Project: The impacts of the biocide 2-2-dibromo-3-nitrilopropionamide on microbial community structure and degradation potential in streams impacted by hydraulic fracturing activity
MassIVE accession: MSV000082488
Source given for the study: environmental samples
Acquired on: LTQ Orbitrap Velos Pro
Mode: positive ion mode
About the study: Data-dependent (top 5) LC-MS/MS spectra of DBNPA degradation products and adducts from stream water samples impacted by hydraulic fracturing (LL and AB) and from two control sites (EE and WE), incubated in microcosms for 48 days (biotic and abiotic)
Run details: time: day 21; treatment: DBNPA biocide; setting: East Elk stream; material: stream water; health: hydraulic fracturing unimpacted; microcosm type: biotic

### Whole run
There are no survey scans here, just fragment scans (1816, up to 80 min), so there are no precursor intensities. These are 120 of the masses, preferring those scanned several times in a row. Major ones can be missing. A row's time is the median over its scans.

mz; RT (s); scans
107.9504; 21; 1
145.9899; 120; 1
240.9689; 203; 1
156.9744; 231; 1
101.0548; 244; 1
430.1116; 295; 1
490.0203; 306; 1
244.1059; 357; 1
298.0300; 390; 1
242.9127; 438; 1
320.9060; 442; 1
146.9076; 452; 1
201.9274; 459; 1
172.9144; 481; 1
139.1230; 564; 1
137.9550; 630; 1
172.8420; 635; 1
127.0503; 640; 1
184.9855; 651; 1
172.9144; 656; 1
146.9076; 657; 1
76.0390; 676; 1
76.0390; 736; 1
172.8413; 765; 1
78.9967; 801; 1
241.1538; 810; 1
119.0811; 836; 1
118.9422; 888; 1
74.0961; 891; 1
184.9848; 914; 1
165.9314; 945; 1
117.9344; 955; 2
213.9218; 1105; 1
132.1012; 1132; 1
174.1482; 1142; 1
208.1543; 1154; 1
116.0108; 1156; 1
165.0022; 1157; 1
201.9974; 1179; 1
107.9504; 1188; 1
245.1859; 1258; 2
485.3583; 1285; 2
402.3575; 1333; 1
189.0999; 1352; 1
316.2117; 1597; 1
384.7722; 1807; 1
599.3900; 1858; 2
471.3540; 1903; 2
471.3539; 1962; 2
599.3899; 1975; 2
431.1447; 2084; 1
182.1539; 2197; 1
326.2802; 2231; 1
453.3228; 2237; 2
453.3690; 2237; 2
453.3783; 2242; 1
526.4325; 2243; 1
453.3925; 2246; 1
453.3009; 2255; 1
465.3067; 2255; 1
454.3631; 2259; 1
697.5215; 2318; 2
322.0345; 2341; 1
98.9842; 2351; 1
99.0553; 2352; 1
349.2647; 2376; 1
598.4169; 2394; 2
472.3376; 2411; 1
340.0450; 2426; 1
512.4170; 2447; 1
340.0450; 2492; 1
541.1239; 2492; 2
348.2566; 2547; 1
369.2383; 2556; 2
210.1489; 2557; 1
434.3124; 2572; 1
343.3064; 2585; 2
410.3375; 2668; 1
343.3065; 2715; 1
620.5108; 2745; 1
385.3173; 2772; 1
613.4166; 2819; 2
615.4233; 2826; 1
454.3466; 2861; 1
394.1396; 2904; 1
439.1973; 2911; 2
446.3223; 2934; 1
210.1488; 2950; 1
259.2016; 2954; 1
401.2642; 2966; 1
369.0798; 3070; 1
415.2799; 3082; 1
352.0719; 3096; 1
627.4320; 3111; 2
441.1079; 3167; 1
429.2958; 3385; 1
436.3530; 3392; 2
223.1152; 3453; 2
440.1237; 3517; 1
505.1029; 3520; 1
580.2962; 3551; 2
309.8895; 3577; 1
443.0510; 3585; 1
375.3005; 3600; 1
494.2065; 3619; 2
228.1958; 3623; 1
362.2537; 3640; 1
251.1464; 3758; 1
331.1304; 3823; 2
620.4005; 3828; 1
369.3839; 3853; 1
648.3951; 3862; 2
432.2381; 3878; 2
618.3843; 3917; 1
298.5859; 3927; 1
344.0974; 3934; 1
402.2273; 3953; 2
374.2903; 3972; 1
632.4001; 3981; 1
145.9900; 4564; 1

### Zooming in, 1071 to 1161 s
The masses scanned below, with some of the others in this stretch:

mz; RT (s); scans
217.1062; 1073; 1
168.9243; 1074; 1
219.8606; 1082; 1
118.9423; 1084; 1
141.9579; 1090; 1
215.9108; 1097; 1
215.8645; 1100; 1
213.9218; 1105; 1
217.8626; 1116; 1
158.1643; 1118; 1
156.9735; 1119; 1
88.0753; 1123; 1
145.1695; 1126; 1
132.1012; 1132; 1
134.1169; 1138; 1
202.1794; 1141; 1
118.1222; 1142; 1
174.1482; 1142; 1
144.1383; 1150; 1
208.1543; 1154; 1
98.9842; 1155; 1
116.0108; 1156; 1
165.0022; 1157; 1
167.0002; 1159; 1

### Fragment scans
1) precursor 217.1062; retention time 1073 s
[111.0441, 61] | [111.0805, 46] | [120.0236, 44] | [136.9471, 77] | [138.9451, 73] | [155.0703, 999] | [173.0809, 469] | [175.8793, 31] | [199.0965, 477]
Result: Tentative composition C10H17O5+. The call may need more than this one scan. (p = 0.74).
Peaks:
- m/z 111.0441 C6H7O2+
- m/z 111.0805 C7H11O+
- m/z 155.0703 C8H11O3+
- m/z 173.0809 C8H13O4+
- m/z 199.0965 C10H15O4+
Chance of each structure:
- bis(2-hydroxyethyl) hexanedioate, O=C(CCCCC(=O)OCCO)OCCO as [M+H-H2O]+, p=0.09
- Lactone G (AA-DEG), O=C1CCCCC(=O)OCCOCCO1 as [M+H]+, p=0.09
- 6-[2-(2-hydroxyethoxy)ethoxy]-6-oxohexanoic acid, O=C(O)CCCCC(=O)OCCOCCO as [M+H-H2O]+, p=0.06
- other, p=0.76

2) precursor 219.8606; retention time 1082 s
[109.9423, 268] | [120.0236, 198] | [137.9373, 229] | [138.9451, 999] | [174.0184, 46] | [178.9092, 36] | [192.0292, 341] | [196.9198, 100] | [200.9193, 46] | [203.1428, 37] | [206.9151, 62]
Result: Reads as inorganic or metal-containing ion. (p = 0.80)

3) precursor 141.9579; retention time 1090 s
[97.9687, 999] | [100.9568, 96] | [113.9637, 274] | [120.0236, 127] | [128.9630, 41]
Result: Reads as inorganic or metal-containing ion. (p = 0.80)

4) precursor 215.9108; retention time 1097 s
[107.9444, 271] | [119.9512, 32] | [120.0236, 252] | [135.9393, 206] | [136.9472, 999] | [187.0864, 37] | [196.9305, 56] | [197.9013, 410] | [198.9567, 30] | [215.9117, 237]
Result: Reads as inorganic or metal-containing ion. (p = 0.80)

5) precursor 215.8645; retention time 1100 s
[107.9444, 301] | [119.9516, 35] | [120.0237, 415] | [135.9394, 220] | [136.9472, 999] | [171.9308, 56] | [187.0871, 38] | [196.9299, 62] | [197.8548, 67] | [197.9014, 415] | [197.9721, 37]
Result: Reads as inorganic or metal-containing ion. (p = 0.80)

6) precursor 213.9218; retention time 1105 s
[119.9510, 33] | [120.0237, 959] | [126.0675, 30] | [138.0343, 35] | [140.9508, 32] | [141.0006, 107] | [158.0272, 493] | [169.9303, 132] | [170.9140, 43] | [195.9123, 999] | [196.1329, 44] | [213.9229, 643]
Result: Likely formula C5H2Cl3NO2 ([M+H]+, ion C5H3Cl3NO2+).

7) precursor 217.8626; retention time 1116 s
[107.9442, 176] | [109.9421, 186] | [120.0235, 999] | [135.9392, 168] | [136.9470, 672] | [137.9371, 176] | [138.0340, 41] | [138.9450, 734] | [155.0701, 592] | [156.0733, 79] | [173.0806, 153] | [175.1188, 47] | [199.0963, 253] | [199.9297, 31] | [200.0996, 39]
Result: Reads as inorganic or metal-containing ion. (p = 0.80)

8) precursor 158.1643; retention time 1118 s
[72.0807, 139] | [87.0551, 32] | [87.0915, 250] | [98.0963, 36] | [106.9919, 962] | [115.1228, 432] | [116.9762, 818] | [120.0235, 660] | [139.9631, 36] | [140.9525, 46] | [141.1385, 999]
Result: Tentative composition C8H20N3+. Much of the strong signal is not assigned to this ion.

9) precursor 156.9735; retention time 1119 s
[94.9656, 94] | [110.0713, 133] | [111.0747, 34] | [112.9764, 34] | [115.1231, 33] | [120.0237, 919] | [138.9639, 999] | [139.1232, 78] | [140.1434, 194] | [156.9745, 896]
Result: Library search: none. No confident formula. Precursor loses H2O to 138.9639.

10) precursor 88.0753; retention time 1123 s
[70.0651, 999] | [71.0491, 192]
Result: Likely formula C4H9NO ([M+H]+, ion C4H10NO+). (p = 0.93).
Peaks:
- m/z 70.0651 C4H8N+
- m/z 71.0491 C4H7O+
Chance of each structure for C4H9NO [M+H]+:
- 3-amino-2-methylprop-2-en-1-ol, CC(=CN)CO, p=0.10
- 3-aminobut-3-en-2-ol, C=C(N)C(C)O, p=0.09
- 2-methylazetidin-2-ol, CC1(O)CCN1, p=0.06
- 2-(1-Aziridinyl)ethanol, OCCN1CC1, p=0.04
- other, p=0.71

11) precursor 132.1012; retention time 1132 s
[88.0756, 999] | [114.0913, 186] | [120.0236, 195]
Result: Likely formula C6H13NO2 ([M+H]+, ion C6H14NO2+). (p = 0.87).
Peaks:
- m/z 88.0756 C4H10NO+
- m/z 114.0913 C6H12NO+
Chance of each structure for C6H13NO2 [M+H]+:
- 4-(2-Hydroxyethyl)morpholine, OCCN1CCOCC1, p=0.21
- other, p=0.79

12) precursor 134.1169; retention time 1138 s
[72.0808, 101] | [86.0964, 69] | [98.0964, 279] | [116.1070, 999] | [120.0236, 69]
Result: Likely formula C6H15NO2 ([M+H]+, ion C6H16NO2+). (p = 0.95). Class: Organonitrogen compounds.
Peaks:
- m/z 72.0808 C4H10N+
- m/z 86.0964 C5H12N+
- m/z 98.0964 C6H12N+
- m/z 116.1070 C6H14NO+

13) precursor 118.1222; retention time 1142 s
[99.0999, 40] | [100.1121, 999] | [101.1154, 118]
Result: Tentatively N,N-Diethylethanolamine, CCN(CC)CCO (C6H15NO, [M+H]+). (p = 0.60).
Peaks:
- m/z 100.1121 C6H14N+
Chance of each structure for C6H15NO [M+H]+:
- N,N-Diethylethanolamine, CCN(CC)CCO, p=0.60
- other, p=0.40

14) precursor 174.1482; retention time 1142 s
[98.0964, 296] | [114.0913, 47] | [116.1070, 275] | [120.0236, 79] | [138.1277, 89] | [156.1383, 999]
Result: Likely formula C9H19NO2 ([M+H]+, ion C9H20NO2+). (p = 0.97).
Peaks:
- m/z 98.0964 C6H12N+
- m/z 114.0913 C6H12NO+
- m/z 116.1070 C6H14NO+
- m/z 138.1277 C9H16N+
- m/z 156.1383 C9H18NO+

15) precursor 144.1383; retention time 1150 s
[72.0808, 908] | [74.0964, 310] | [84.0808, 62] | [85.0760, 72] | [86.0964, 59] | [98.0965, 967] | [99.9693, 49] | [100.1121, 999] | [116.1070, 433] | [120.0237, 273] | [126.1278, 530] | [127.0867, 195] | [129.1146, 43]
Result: Likely formula C8H17NO ([M+H]+, ion C8H18NO+). (p = 0.89).
Peaks:
- m/z 72.0808 C4H10N+
- m/z 74.0964 C4H12N+
- m/z 84.0808 C5H10N+
- m/z 86.0964 C5H12N+
- m/z 98.0965 C6H12N+
- m/z 100.1121 C6H14N+
- m/z 116.1070 C6H14NO+
- m/z 126.1278 C8H16N+
Chance of each structure for C8H17NO [M+H]+:
- 3-(diethylamino)butan-2-one, CCN(CC)C(C)C(C)=O, p=0.26
- other, p=0.74

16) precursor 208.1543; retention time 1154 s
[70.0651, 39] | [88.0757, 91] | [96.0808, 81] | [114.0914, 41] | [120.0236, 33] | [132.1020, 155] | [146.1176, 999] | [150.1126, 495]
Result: Composition C9H22NO4+; not identified further. (p = 1.00).
Peaks:
- m/z 88.0757 C4H10NO+
- m/z 96.0808 C6H10N+
- m/z 114.0914 C6H12NO+
- m/z 132.1020 C6H14NO2+
- m/z 146.1176 C7H16NO2+
- m/z 150.1126 C6H16NO3+

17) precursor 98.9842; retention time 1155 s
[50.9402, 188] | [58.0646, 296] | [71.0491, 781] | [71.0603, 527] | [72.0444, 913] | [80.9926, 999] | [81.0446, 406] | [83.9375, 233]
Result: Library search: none. No confident formula.

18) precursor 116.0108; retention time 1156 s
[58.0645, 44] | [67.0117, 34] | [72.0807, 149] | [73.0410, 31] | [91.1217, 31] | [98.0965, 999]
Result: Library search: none. No confident formula.

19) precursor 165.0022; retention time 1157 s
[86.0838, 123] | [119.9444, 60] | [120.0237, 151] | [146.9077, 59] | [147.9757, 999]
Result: Tentative composition C4H10BrN2+. (p = 0.60).
Peaks:
- m/z 119.9444 C2H3BrN+
- m/z 147.9757 C4H7BrN+

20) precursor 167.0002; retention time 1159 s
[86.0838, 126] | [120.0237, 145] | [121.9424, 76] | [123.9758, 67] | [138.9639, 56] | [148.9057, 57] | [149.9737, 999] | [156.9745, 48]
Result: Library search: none. Formula candidates: C7H4ClN2O+, score 0.26. Precursor loses NH3 to 149.9737.

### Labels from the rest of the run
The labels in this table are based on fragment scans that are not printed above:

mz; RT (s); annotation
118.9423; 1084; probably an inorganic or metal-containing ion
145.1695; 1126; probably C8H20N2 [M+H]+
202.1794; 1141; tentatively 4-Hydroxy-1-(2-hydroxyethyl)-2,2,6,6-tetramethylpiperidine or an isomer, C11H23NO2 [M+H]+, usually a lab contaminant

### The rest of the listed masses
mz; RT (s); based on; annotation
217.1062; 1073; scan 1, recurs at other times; tentatively C10H17O5+ (perhaps background, or a peak's tail)
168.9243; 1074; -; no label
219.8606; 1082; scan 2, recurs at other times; probably an inorganic or metal-containing ion (perhaps background, or a peak's tail)
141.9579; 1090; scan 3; probably an inorganic or metal-containing ion
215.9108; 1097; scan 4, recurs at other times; probably an inorganic or metal-containing ion (perhaps background, or a peak's tail)
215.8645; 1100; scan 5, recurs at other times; probably an inorganic or metal-containing ion (perhaps background, or a peak's tail)
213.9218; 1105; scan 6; probably C5H2Cl3NO2 [M+H]+
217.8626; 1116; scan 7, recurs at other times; probably an inorganic or metal-containing ion (perhaps background, or a peak's tail)
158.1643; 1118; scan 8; tentatively C8H20N3+ (the spectrum may be mixed)
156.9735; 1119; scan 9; no label
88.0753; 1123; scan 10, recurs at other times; probably C4H9NO [M+H]+ (perhaps background, or a peak's tail)
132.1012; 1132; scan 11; probably C6H13NO2 [M+H]+
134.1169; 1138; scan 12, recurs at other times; probably C6H15NO2 [M+H]+ (perhaps background, or a peak's tail)
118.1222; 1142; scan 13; tentatively N,N-Diethylethanolamine, C6H15NO [M+H]+, usually a lab contaminant
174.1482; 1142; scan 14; probably C9H19NO2 [M+H]+
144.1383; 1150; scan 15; probably C8H17NO [M+H]+
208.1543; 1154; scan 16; C9H22NO4+
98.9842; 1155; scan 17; no label
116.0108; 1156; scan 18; no label
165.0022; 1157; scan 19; tentatively C4H10BrN2+
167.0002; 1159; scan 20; no label